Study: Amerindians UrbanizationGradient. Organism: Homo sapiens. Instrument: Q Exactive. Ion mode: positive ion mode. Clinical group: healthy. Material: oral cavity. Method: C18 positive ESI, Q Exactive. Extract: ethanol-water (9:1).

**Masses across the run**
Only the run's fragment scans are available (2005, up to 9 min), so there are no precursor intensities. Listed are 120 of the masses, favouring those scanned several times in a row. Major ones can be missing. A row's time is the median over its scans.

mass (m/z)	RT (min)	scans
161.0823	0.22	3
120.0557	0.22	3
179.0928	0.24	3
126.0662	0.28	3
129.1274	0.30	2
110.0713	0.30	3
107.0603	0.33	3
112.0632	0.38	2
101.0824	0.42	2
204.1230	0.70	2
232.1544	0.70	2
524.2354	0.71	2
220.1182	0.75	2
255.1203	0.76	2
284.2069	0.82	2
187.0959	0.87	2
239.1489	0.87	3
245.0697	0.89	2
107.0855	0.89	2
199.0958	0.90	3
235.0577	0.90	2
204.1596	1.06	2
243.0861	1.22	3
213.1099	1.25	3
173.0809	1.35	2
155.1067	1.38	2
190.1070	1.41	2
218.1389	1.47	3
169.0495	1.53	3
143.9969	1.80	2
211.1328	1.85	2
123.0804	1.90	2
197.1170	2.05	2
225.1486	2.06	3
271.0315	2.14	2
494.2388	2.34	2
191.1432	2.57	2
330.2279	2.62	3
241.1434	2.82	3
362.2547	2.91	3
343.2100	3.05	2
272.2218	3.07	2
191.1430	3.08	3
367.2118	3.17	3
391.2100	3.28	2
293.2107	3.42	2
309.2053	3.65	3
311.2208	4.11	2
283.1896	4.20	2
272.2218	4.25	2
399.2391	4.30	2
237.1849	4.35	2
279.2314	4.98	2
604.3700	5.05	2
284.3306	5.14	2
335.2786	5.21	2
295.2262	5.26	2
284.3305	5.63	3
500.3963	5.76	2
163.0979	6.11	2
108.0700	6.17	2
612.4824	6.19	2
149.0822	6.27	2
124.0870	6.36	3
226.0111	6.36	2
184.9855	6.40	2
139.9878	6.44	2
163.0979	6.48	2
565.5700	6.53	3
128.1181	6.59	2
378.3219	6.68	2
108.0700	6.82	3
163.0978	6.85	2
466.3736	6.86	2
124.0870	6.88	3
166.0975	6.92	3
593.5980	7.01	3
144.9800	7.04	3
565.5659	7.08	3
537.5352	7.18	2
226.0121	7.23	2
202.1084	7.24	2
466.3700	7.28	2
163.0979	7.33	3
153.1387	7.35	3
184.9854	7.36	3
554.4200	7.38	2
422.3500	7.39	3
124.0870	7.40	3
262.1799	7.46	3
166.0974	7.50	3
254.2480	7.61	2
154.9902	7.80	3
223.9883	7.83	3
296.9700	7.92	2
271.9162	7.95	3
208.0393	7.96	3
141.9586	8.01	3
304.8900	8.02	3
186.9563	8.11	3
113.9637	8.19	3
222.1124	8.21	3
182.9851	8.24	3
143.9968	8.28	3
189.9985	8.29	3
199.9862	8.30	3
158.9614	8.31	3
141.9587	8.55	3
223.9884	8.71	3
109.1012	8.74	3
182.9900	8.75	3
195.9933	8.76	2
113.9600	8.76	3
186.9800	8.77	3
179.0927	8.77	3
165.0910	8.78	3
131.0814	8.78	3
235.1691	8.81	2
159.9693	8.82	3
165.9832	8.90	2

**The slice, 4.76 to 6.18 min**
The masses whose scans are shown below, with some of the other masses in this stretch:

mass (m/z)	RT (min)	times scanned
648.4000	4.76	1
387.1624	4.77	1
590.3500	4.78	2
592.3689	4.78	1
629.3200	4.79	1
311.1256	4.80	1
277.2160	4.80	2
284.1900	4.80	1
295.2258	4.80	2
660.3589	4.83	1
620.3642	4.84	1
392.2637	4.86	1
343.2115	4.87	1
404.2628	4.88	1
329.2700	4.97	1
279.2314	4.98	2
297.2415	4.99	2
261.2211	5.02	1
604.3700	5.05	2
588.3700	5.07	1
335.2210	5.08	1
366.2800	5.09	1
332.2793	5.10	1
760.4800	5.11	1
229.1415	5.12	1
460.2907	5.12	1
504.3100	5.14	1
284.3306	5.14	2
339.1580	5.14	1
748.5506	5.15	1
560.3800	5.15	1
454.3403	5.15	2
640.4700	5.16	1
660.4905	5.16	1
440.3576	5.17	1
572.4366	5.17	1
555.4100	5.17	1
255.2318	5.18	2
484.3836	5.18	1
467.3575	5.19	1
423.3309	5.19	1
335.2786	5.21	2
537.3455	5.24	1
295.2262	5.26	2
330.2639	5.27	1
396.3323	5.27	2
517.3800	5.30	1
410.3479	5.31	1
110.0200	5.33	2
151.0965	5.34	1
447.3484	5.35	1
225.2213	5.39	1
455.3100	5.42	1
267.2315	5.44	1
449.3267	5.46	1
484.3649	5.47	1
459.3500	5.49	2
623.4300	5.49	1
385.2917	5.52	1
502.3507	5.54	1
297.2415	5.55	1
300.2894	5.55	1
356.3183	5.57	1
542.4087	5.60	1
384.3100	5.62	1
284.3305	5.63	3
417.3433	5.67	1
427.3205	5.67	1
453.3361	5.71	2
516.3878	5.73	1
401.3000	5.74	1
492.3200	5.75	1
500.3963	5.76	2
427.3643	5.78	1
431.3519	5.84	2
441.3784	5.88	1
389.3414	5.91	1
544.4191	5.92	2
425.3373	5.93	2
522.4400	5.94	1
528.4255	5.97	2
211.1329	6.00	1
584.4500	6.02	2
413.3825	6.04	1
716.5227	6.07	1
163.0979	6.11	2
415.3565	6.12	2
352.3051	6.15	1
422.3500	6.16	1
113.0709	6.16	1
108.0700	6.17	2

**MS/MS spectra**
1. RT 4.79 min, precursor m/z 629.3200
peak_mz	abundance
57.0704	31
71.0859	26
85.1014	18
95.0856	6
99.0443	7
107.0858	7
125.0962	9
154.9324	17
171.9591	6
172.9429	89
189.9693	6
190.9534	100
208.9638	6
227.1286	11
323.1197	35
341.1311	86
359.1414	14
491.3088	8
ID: Low-mass fragments fit 107.0858 C8H11+, 99.0443 C5H7O2+, 95.0856 C7H11+, 85.1014 C6H13+, 71.0859 C5H11+, 57.0704 C4H9+.

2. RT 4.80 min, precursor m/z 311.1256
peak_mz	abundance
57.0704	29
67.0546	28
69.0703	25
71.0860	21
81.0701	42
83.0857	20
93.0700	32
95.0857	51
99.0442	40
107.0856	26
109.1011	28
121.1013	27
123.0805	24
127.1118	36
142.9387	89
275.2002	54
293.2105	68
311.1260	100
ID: Low-mass fragments fit 127.1118 C8H15O+, 109.1011 C8H13+, 107.0856 C8H11+, 99.0442 C5H7O2+, 95.0857 C7H11+, 93.0700 C7H9+, 83.0857 C6H11+, 81.0701 C6H9+, 71.0860 C5H11+, 69.0703 C5H9+, 67.0546 C5H7+, 57.0704 C4H9+.

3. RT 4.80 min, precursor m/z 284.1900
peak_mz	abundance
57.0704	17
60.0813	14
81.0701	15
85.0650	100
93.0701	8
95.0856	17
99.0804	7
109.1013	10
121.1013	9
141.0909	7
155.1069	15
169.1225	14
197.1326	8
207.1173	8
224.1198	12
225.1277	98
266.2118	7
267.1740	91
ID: Low-mass fragments fit 109.1013 C8H13+, 95.0856 C7H11+, 93.0701 C7H9+, 81.0701 C6H9+, 60.0813 C3H10N+, 57.0704 C4H9+.

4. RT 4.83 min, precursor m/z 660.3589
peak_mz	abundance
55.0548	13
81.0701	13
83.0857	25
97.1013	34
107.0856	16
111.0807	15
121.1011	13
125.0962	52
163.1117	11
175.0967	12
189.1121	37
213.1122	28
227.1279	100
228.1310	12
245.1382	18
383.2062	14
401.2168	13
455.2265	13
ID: Tentative composition C32H54NO13+. This spectrum alone may not be enough to confirm it.
Peaks:
455.2265 C23H35O9+
401.2168 C20H33O8+
383.2062 C20H31O7+
245.1382 C12H21O5+
227.1279 C12H19O4+
213.1122 C11H17O4+
189.1121 C9H17O4+
175.0967 C8H15O4+
163.1117 C11H15O+
111.0807 C7H11O+
107.0856 C8H11+
97.1013 C7H13+
83.0857 C6H11+
81.0701 C6H9+
55.0548 C4H7+

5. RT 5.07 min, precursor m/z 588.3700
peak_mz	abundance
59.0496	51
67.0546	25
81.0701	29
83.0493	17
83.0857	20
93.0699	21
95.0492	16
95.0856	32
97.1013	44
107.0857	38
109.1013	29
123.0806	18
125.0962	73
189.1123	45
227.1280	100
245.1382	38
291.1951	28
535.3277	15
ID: Ion C30H54NO10+, likely [M+NH4]+ of C30H50O10; structure open.
Peaks:
535.3277 C30H47O8+ loss of 2 H2O + NH3
291.1951 C18H27O3+
245.1382 C12H21O5+
227.1280 C12H19O4+
189.1123 C9H17O4+
109.1013 C8H13+
107.0857 C8H11+
97.1013 C7H13+
95.0856 C7H11+
95.0492 C6H7O+
93.0699 C7H9+
83.0857 C6H11+
83.0493 C5H7O+
81.0701 C6H9+
67.0546 C5H7+
59.0496 C3H7O+

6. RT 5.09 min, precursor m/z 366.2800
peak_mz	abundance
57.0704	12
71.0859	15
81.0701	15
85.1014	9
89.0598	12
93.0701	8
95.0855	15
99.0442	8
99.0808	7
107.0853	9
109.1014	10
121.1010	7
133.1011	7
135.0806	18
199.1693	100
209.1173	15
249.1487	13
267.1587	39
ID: Low-mass fragments fit 135.0806 C9H11O+, 109.1014 C8H13+, 107.0853 C8H11+, 99.0808 C6H11O+, 99.0442 C5H7O2+, 95.0855 C7H11+, 93.0701 C7H9+, 89.0598 C4H9O2+, 85.1014 C6H13+, 81.0701 C6H9+, 71.0859 C5H11+, 57.0704 C4H9+.

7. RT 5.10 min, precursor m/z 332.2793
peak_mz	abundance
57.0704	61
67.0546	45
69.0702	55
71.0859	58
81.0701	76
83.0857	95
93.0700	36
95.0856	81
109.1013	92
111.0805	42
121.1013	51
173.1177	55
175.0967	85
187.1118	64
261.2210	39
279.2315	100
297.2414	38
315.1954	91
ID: Ion C18H38NO4+, likely [M+NH4]+ of C18H34O4; structure open.
Peaks:
297.2414 C18H33O3+ loss of H2O + NH3
279.2315 C18H31O2+ loss of 2 H2O + NH3
261.2210 C18H29O+
175.0967 C8H15O4+
173.1177 C9H17O3+
111.0805 C7H11O+
109.1013 C8H13+
95.0856 C7H11+
93.0700 C7H9+
83.0857 C6H11+
81.0701 C6H9+
71.0859 C5H11+
69.0702 C5H9+
67.0546 C5H7+
57.0704 C4H9+

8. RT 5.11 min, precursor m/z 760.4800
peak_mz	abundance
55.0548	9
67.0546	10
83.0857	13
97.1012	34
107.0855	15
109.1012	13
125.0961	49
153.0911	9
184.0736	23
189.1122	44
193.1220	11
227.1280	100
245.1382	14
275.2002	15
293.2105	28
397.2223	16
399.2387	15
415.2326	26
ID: Ion C39H70NO13+, likely [M+NH4]+ of C39H66O13; structure open. This scan alone may not settle the call.
Peaks:
415.2326 C21H35O8+
399.2387 C21H35O7+
397.2223 C21H33O7+
293.2105 C18H29O3+
275.2002 C18H27O2+
245.1382 C12H21O5+
227.1280 C12H19O4+
193.1220 C12H17O2+
189.1122 C9H17O4+
153.0911 C9H13O2+
109.1012 C8H13+
107.0855 C8H11+
97.1012 C7H13+
83.0857 C6H11+
67.0546 C5H7+
55.0548 C4H7+

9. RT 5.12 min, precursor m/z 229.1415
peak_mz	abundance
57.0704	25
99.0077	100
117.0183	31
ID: Ion C12H21O4+, likely [M+H]+ of C12H20O4; structure open. Class: Fatty Acyls.
Chance of each structure for C12H20O4 [M+H]+:
Dibutyl maleate, CCCCOC(=O)C=CC(=O)OCCCC (23%)
1-O-butyl 4-O-tert-butyl (E)-but-2-enedioate, CCCCOC(=O)C=CC(=O)OC(C)(C)C (11%)
not listed (66%)
Peaks:
117.0183 C4H5O4+
99.0077 C4H3O3+
57.0704 C4H9+

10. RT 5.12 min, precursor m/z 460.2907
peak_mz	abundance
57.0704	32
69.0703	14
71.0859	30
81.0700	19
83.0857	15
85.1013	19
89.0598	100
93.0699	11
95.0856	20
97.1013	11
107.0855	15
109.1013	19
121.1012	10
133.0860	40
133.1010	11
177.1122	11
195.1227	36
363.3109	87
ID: [M+NH4]+ of C20H42O8S; a weak lead is CCCCCCCCCCCCOCCOCCOCCOCCOS(=O)(=O)O or something close to it. Class: Organic sulfuric acids and derivatives.
Peaks:
363.3109 C20H43O5+ loss of H3NO3S
195.1227 C8H19O5+
177.1122 C8H17O4+
109.1013 C8H13+
107.0855 C8H11+
97.1013 C7H13+
95.0856 C7H11+
93.0699 C7H9+
89.0598 C4H9O2+
85.1013 C6H13+
83.0857 C6H11+
81.0700 C6H9+
71.0859 C5H11+
69.0703 C5H9+
57.0704 C4H9+

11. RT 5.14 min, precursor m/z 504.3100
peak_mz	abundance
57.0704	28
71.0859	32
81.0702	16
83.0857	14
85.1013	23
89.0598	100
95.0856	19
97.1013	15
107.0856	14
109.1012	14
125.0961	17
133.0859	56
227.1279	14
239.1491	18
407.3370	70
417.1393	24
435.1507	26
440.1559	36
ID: Low-mass fragments fit 109.1012 C8H13+, 107.0856 C8H11+, 97.1013 C7H13+, 95.0856 C7H11+, 89.0598 C4H9O2+, 85.1013 C6H13+, 83.0857 C6H11+, 81.0702 C6H9+, 71.0859 C5H11+, 57.0704 C4H9+. Possible markers: 89.0598 (polyethylene glycol unit).

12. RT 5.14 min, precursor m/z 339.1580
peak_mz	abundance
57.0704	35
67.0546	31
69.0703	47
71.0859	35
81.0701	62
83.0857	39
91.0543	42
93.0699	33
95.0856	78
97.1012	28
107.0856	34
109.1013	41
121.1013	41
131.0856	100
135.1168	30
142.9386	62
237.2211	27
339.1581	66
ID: Low-mass fragments fit 135.1168 C10H15+, 131.0856 C10H11+, 109.1013 C8H13+, 107.0856 C8H11+, 97.1012 C7H13+, 95.0856 C7H11+, 93.0699 C7H9+, 91.0543 C7H7+, 83.0857 C6H11+, 81.0701 C6H9+, 71.0859 C5H11+, 69.0703 C5H9+, 67.0546 C5H7+, 57.0704 C4H9+. Possible markers: 91.0543 (benzyl or tropylium). Ranked ion formulas (unconfirmed): C21H23O4+, score 0.26.

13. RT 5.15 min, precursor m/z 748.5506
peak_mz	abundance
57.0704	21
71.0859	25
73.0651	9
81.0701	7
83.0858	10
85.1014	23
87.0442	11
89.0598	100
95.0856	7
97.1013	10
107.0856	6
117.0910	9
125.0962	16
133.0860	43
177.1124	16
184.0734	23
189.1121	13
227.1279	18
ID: Low-mass fragments fit 107.0856 C8H11+, 97.1013 C7H13+, 95.0856 C7H11+, 89.0598 C4H9O2+, 87.0442 C4H7O2+, 85.1014 C6H13+, 83.0858 C6H11+, 81.0701 C6H9+, 73.0651 C4H9O+, 71.0859 C5H11+, 57.0704 C4H9+. Possible markers: 89.0598 (polyethylene glycol unit). Ranked ion formulas (unconfirmed): C40H79NO9P+, score 0.42.

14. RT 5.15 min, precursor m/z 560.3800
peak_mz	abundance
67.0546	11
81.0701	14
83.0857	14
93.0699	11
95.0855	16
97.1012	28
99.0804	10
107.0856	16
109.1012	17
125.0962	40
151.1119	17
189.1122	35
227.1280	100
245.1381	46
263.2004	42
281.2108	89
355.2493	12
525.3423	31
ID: Losses from the precursor: H2O + NH3 to 525.3423. Ranked ion formulas (unconfirmed): C29H54NO9+, score 0.76. Assuming C29H54NO9+: fragments: 525.3423 C29H49O8+, 355.2493 C20H35O5+, 281.2108 C17H29O3+, 263.2004 C17H27O2+, 245.1381 C12H21O5+, 227.1280 C12H19O4+, 189.1122 C9H17O4+, 151.1119 C10H15O+, 109.1012 C8H13+, 107.0856 C8H11+, 99.0804 C6H11O+, 97.1012 C7H13+, 95.0855 C7H11+, 93.0699 C7H9+, 83.0857 C6H11+, 81.0701 C6H9+, 67.0546 C5H7+.

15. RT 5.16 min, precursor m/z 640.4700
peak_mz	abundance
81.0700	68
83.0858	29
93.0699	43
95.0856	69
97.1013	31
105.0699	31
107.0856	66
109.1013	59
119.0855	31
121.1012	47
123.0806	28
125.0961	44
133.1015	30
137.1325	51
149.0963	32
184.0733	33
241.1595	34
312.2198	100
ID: Low-mass fragments fit 149.0963 C10H13O+, 137.1325 C10H17+, 119.0855 C9H11+, 109.1013 C8H13+, 107.0856 C8H11+, 105.0699 C8H9+, 97.1013 C7H13+, 95.0856 C7H11+, 93.0699 C7H9+, 83.0858 C6H11+, 81.0700 C6H9+.

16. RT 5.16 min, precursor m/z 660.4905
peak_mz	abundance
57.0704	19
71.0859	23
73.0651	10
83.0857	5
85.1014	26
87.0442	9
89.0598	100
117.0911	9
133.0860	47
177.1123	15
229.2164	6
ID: [M+NH4]+ of C32H66O12; a weak lead is CCCCCCCCCCOCCOCCOCCOCCOCCOCCOCCOCCOCCOCCOCCO or something close to it. Class: Organooxygen compounds.
Peaks:
229.2164 C14H29O2+
177.1123 C8H17O4+
117.0911 C6H13O2+
89.0598 C4H9O2+
87.0442 C4H7O2+
85.1014 C6H13+
83.0857 C6H11+
73.0651 C4H9O+
71.0859 C5H11+
57.0704 C4H9+

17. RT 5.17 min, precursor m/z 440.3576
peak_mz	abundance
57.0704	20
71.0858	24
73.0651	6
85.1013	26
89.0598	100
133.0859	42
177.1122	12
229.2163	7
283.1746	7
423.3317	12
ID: [M+NH4]+ of C22H46O7; a weak lead is CCCCCCCCCCOCCOCCOCCOCCOCCOCCO or something close to it. Class: Organooxygen compounds.
Peaks:
423.3317 C22H47O7+ loss of NH3
283.1746 C12H27O7+
229.2163 C14H29O2+
177.1122 C8H17O4+
89.0598 C4H9O2+
85.1013 C6H13+
73.0651 C4H9O+
71.0858 C5H11+
57.0704 C4H9+

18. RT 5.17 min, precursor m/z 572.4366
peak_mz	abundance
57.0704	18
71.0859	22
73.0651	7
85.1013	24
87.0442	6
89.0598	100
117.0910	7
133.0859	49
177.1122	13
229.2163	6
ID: [M+NH4]+ of C28H58O10; a weak lead is CCCCCCCCCCOCCOCCOCCOCCOCCOCCOCCOCCOCCO or something close to it. Class: Organooxygen compounds.
Peaks:
229.2163 C14H29O2+
177.1122 C8H17O4+
117.0910 C6H13O2+
89.0598 C4H9O2+
87.0442 C4H7O2+
85.1013 C6H13+
73.0651 C4H9O+
71.0859 C5H11+
57.0704 C4H9+

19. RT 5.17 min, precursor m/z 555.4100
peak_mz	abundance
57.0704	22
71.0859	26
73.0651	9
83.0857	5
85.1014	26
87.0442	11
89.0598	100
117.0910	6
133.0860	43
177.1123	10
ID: Appears at about the same time as scan 18, and the two masses fit one molecule, C28H58O10, as [M+NH4]+ there and [M+H]+ here. [M+H]+ of C28H58O10; a weak lead is CCCCCCCCCCOCCOCCOCCOCCOCCOCCOCCOCCOCCO or something close to it. Class: Organooxygen compounds.
Peaks:
177.1123 C8H17O4+
117.0910 C6H13O2+
89.0598 C4H9O2+
87.0442 C4H7O2+
85.1014 C6H13+
83.0857 C6H11+
73.0651 C4H9O+
71.0859 C5H11+
57.0704 C4H9+

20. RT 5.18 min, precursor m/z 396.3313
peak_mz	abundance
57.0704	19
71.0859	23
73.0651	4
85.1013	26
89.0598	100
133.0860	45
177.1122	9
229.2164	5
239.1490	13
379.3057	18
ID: [M+NH4]+ of C20H42O6; a weak lead is 2-[2-[2-[2-(2-decoxyethoxy)ethoxy]ethoxy]ethoxy]ethanol, CCCCCCCCCCOCCOCCOCCOCCOCCO or something close to it. Class: Organooxygen compounds.
Peaks:
379.3057 C20H43O6+ loss of NH3
239.1490 C10H23O6+
177.1122 C8H17O4+
89.0598 C4H9O2+
85.1013 C6H13+
73.0651 C4H9O+
71.0859 C5H11+
57.0704 C4H9+

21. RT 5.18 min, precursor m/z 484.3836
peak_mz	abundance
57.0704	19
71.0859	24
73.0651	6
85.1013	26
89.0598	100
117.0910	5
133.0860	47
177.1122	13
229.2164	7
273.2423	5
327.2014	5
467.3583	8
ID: [M+NH4]+ of C24H50O8; a weak lead is CCCCCCCCCCOCCOCCOCCOCCOCCOCCOCCO or something close to it. Class: Organooxygen compounds.
Peaks:
467.3583 C24H51O8+ loss of NH3
327.2014 C14H31O8+
229.2164 C14H29O2+
177.1122 C8H17O4+
117.0910 C6H13O2+
89.0598 C4H9O2+
85.1013 C6H13+
73.0651 C4H9O+
71.0859 C5H11+
57.0704 C4H9+

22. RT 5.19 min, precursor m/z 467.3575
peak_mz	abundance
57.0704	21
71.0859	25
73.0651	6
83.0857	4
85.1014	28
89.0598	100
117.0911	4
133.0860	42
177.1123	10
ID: Appears at about the same time as scan 21, and the two masses fit one molecule, C24H50O8, as [M+NH4]+ there and [M+H]+ here. [M+H]+ of C24H50O8; a weak lead is CCCCCCCCCCOCCOCCOCCOCCOCCOCCOCCO or something close to it. Class: Organooxygen compounds.
Peaks:
177.1123 C8H17O4+
117.0911 C6H13O2+
89.0598 C4H9O2+
85.1014 C6H13+
83.0857 C6H11+
73.0651 C4H9O+
71.0859 C5H11+
57.0704 C4H9+

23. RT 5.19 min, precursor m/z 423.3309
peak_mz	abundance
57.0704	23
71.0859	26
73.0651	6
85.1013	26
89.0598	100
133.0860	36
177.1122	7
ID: Appears at about the same time as scan 17, and the two masses fit one molecule, C22H46O7, as [M+NH4]+ there and [M+H]+ here. [M+H]+ of C22H46O7; a weak lead is CCCCCCCCCCOCCOCCOCCOCCOCCOCCO or something close to it. Class: Organooxygen compounds.
Peaks:
177.1122 C8H17O4+
89.0598 C4H9O2+
85.1013 C6H13+
73.0651 C4H9O+
71.0859 C5H11+
57.0704 C4H9+

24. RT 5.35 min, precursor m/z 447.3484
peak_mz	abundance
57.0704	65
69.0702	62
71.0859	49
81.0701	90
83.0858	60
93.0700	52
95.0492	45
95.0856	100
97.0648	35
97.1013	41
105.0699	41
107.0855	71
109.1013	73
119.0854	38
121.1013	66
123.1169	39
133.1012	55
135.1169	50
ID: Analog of Ergosterol peroxide (CC(C)C(C)C=CC(C)C1CCC2C1(C)CCC1C23C=CC2(CC(O)CCC12C)OO3); mass difference +18.0106, +H2O. That gives C28H47O4+. Treat the relationship as a lead only.
Peaks:
135.1169 C10H15+
123.1169 C9H15+
119.0854 C9H11+
109.1013 C8H13+
107.0855 C8H11+
105.0699 C8H9+
97.1013 C7H13+
97.0648 C6H9O+
95.0856 C7H11+
93.0700 C7H9+
83.0858 C6H11+
81.0701 C6H9+
69.0702 C5H9+
57.0704 C4H9+

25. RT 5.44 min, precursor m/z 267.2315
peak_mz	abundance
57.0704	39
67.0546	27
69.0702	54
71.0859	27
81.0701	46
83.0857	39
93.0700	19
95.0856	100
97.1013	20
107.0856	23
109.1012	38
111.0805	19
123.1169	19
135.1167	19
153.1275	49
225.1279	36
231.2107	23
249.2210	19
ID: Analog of FA 18:1; mass difference -16.0313, -CH4. So [M+H]+ of C17H30O2. Treat the relationship as a lead only.
Peaks:
249.2210 C17H29O+ loss of H2O
231.2107 C17H27+ loss of 2 H2O
153.1275 C10H17O+
135.1167 C10H15+
123.1169 C9H15+
111.0805 C7H11O+
109.1012 C8H13+
107.0856 C8H11+
97.1013 C7H13+
95.0856 C7H11+
93.0700 C7H9+
83.0857 C6H11+
81.0701 C6H9+
71.0859 C5H11+
69.0702 C5H9+
67.0546 C5H7+
57.0704 C4H9+

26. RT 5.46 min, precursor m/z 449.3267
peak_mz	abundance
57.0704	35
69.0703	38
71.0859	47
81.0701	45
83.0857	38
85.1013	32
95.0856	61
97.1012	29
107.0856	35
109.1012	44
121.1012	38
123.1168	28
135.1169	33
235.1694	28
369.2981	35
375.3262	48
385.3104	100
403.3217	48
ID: Tentative composition C27H45O5+.
Peaks:
403.3217 C26H43O3+ loss of CH2O2
385.3104 C26H41O2+ loss of CH2O2 + H2O
375.3262 C25H43O2+ loss of C2H2O3
235.1694 C15H23O2+
135.1169 C10H15+
123.1168 C9H15+
109.1012 C8H13+
107.0856 C8H11+
97.1012 C7H13+
95.0856 C7H11+
85.1013 C6H13+
83.0857 C6H11+
81.0701 C6H9+
71.0859 C5H11+
69.0703 C5H9+
57.0704 C4H9+

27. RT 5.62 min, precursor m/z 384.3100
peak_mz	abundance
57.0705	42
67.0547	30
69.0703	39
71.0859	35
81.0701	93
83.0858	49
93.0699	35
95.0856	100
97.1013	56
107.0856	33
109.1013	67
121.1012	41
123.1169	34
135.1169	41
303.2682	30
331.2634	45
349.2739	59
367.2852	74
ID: Ion C22H42NO4+, likely [M+NH4]+ of C22H38O4; structure open.
Peaks:
367.2852 C22H39O4+ loss of NH3
349.2739 C22H37O3+ loss of H2O + NH3
331.2634 C22H35O2+ loss of 2 H2O + NH3
303.2682 C21H35O+
135.1169 C10H15+
123.1169 C9H15+
109.1013 C8H13+
107.0856 C8H11+
97.1013 C7H13+
95.0856 C7H11+
93.0699 C7H9+
83.0858 C6H11+
81.0701 C6H9+
71.0859 C5H11+
69.0703 C5H9+
67.0547 C5H7+
57.0705 C4H9+

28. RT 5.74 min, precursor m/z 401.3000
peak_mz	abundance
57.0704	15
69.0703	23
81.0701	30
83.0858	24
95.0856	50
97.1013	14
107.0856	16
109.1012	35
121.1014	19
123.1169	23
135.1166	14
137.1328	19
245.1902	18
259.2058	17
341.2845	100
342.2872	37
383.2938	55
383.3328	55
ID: Low-mass fragments fit 137.1328 C10H17+, 135.1166 C10H15+, 123.1169 C9H15+, 109.1012 C8H13+, 107.0856 C8H11+, 97.1013 C7H13+, 95.0856 C7H11+, 83.0858 C6H11+, 81.0701 C6H9+, 69.0703 C5H9+, 57.0704 C4H9+.

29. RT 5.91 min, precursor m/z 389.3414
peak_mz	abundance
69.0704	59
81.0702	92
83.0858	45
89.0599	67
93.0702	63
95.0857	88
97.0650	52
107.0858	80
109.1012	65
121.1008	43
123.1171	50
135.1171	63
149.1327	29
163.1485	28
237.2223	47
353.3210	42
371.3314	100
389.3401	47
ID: Composition C26H45O2+; not identified further.
Peaks:
389.3401 precursor
371.3314 C26H43O+ loss of H2O
353.3210 C26H41+ loss of 2 H2O
237.2223 C16H29O+
163.1485 C12H19+
149.1327 C11H17+
135.1171 C10H15+
123.1171 C9H15+
109.1012 C8H13+
107.0858 C8H11+
97.0650 C6H9O+
95.0857 C7H11+
93.0702 C7H9+
83.0858 C6H11+
81.0702 C6H9+
69.0704 C5H9+

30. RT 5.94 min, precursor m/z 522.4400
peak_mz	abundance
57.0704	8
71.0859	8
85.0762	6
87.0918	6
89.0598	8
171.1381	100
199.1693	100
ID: Tentative composition C28H60NO7+.
Chance of each structure for C28H56O7 [M+NH4]+:
CCCCCCCCCC(=O)OCCOCCOCCOCCOCCOCCCCCCCC (37%)
CCCCCCCCCCOCCOCCOCCOCCOCCOC(=O)CCCCCCC (10%)
not listed (53%)
Peaks:
199.1693 C12H23O2+
171.1381 C10H19O2+
71.0859 C5H11+
57.0704 C4H9+

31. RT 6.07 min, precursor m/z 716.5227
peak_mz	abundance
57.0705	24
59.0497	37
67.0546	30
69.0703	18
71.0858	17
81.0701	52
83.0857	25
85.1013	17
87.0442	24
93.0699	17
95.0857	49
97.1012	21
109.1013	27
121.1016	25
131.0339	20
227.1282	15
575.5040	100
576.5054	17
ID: Level 3: PE 34:2 | C39H74NO8P | [M+H]+.
Peaks:
575.5040 C37H67O4+
227.1282 C12H19O4+
131.0339 C5H7O4+
109.1013 C8H13+
97.1012 C7H13+
95.0857 C7H11+
93.0699 C7H9+
87.0442 C4H7O2+
85.1013 C6H13+
83.0857 C6H11+
81.0701 C6H9+
71.0858 C5H11+
69.0703 C5H9+
67.0546 C5H7+
59.0497 C3H7O+
57.0705 C4H9+

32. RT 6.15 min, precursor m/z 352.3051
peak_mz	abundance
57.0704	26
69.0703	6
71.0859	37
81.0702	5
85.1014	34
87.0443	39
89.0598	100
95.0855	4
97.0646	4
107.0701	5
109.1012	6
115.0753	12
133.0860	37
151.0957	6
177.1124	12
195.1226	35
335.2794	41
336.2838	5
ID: [M+NH4]+ of C18H38O5; a weak lead is 2-[2-[2-(2-decoxyethoxy)ethoxy]ethoxy]ethanol, CCCCCCCCCCOCCOCCOCCOCCO or something close to it. Class: Organooxygen compounds.
Chance of each structure for C18H38O5 [M+NH4]+:
2-[2-[2-(2-decoxyethoxy)ethoxy]ethoxy]ethanol, CCCCCCCCCCOCCOCCOCCOCCO (34%)
2-[2-[2-[2-(8-methylnonoxy)ethoxy]ethoxy]ethoxy]ethanol, CC(C)CCCCCCCOCCOCCOCCOCCO (8%)
not listed (58%)
Peaks:
335.2794 C18H39O5+ loss of NH3
195.1226 C8H19O5+
151.0957 C6H15O4+
115.0753 C6H11O2+
109.1012 C8H13+
107.0701 C4H11O3+
97.0646 C6H9O+
95.0855 C7H11+
87.0443 C4H7O2+
85.1014 C6H13+
81.0702 C6H9+
71.0859 C5H11+
69.0703 C5H9+
57.0704 C4H9+

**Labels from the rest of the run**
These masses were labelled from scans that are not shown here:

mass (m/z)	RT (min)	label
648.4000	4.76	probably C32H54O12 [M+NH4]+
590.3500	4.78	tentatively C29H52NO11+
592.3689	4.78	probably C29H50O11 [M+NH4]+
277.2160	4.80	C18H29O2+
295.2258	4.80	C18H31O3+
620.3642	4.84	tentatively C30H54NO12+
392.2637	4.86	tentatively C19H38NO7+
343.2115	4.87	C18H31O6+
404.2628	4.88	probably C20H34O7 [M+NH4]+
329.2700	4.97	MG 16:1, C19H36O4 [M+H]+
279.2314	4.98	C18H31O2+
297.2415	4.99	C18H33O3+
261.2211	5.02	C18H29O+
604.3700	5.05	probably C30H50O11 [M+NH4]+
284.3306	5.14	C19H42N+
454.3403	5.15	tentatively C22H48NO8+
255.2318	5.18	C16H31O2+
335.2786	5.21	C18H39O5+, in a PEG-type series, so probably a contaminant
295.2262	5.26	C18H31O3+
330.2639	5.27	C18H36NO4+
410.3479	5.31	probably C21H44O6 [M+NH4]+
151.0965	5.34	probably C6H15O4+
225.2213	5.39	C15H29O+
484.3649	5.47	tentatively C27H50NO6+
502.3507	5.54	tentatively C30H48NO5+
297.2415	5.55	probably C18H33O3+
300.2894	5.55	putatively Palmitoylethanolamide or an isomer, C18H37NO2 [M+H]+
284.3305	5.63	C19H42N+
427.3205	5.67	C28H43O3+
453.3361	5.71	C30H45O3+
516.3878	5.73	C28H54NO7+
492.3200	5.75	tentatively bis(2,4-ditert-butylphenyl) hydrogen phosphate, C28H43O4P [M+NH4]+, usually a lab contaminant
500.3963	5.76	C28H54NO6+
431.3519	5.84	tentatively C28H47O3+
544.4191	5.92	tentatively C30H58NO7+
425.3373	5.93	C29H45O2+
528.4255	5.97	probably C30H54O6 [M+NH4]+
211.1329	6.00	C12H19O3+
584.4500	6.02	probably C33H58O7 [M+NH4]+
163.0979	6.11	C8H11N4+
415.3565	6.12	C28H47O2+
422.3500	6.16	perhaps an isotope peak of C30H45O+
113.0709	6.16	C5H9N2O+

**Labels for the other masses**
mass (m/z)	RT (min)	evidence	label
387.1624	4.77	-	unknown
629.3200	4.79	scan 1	unknown
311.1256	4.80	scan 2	unknown
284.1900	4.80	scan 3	unknown
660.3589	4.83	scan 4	tentatively C32H54NO13+
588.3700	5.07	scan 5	probably C30H50O10 [M+NH4]+
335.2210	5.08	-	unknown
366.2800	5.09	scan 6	unknown
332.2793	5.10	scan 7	probably C18H34O4 [M+NH4]+
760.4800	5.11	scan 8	probably C39H66O13 [M+NH4]+
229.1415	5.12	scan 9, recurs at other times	probably C12H20O4 [M+H]+ (perhaps background, or a peak's tail)
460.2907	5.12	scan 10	tentatively CCCCCCCCCCCCOCCOCCOCCOCCOS(=O)(=O)O or an isomer, C20H42O8S [M+NH4]+, usually a lab contaminant
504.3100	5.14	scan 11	unknown
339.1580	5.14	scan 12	unknown
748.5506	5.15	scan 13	unknown
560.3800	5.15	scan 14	unknown
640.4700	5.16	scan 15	unknown
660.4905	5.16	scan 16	tentatively CCCCCCCCCCOCCOCCOCCOCCOCCOCCOCCOCCOCCOCCOCCO or an isomer, C32H66O12 [M+NH4]+, usually a lab contaminant
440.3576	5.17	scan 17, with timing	probably [M+NH4]+ of the molecule that gives 423.3309 (tentatively CCCCCCCCCCOCCOCCOCCOCCOCCOCCO or an isomer), usually a lab contaminant
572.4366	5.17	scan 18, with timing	probably [M+NH4]+ of the molecule that gives 555.4100 (tentatively CCCCCCCCCCOCCOCCOCCOCCOCCOCCOCCOCCOCCO or an isomer), usually a lab contaminant
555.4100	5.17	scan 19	tentatively CCCCCCCCCCOCCOCCOCCOCCOCCOCCOCCOCCOCCO or an isomer, C28H58O10 [M+H]+, usually a lab contaminant
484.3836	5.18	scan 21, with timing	probably [M+NH4]+ of the molecule that gives 467.3575 (tentatively CCCCCCCCCCOCCOCCOCCOCCOCCOCCOCCO or an isomer), usually a lab contaminant
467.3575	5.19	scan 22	tentatively CCCCCCCCCCOCCOCCOCCOCCOCCOCCOCCO or an isomer, C24H50O8 [M+H]+, usually a lab contaminant
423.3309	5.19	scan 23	tentatively CCCCCCCCCCOCCOCCOCCOCCOCCOCCO or an isomer, C22H46O7 [M+H]+, usually a lab contaminant
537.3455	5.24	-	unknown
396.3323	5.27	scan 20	tentatively 2-[2-[2-[2-(2-decoxyethoxy)ethoxy]ethoxy]ethoxy]ethanol or an isomer, C20H42O6 [M+NH4]+, usually a lab contaminant
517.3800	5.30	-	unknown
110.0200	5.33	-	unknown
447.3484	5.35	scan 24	C28H47O4+
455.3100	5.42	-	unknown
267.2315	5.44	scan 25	probably C17H30O2 [M+H]+
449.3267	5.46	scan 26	tentatively C27H45O5+
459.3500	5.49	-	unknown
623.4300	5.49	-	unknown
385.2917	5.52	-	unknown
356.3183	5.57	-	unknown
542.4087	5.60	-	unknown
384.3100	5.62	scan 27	probably C22H38O4 [M+NH4]+
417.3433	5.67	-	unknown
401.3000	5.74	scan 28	unknown
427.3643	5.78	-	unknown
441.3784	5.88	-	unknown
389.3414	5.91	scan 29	C26H45O2+
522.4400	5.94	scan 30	tentatively C28H60NO7+
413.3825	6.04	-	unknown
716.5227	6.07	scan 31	PE 34:2, C39H74NO8P [M+H]+
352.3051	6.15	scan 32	tentatively 2-[2-[2-(2-decoxyethoxy)ethoxy]ethoxy]ethanol or an isomer, C18H38O5 [M+NH4]+, usually a lab contaminant
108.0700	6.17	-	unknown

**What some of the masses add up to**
- At 5.17 min, 2 masses probably come from one molecule, tentatively CCCCCCCCCCOCCOCCOCCOCCOCCOCCOCCOCCOCCO or an isomer (C28H58O10), usually a lab contaminant: 555.4100 [M+H]+ and 572.4366 [M+NH4]+.
- At 5.19 min, 2 masses probably come from one molecule, tentatively CCCCCCCCCCOCCOCCOCCOCCOCCOCCOCCO or an isomer (C24H50O8), usually a lab contaminant: 467.3575 [M+H]+ and 484.3836 [M+NH4]+.
- At 5.19 min, 2 masses probably come from one molecule, tentatively CCCCCCCCCCOCCOCCOCCOCCOCCOCCO or an isomer (C22H46O7), usually a lab contaminant: 423.3309 [M+H]+ and 440.3576 [M+NH4]+.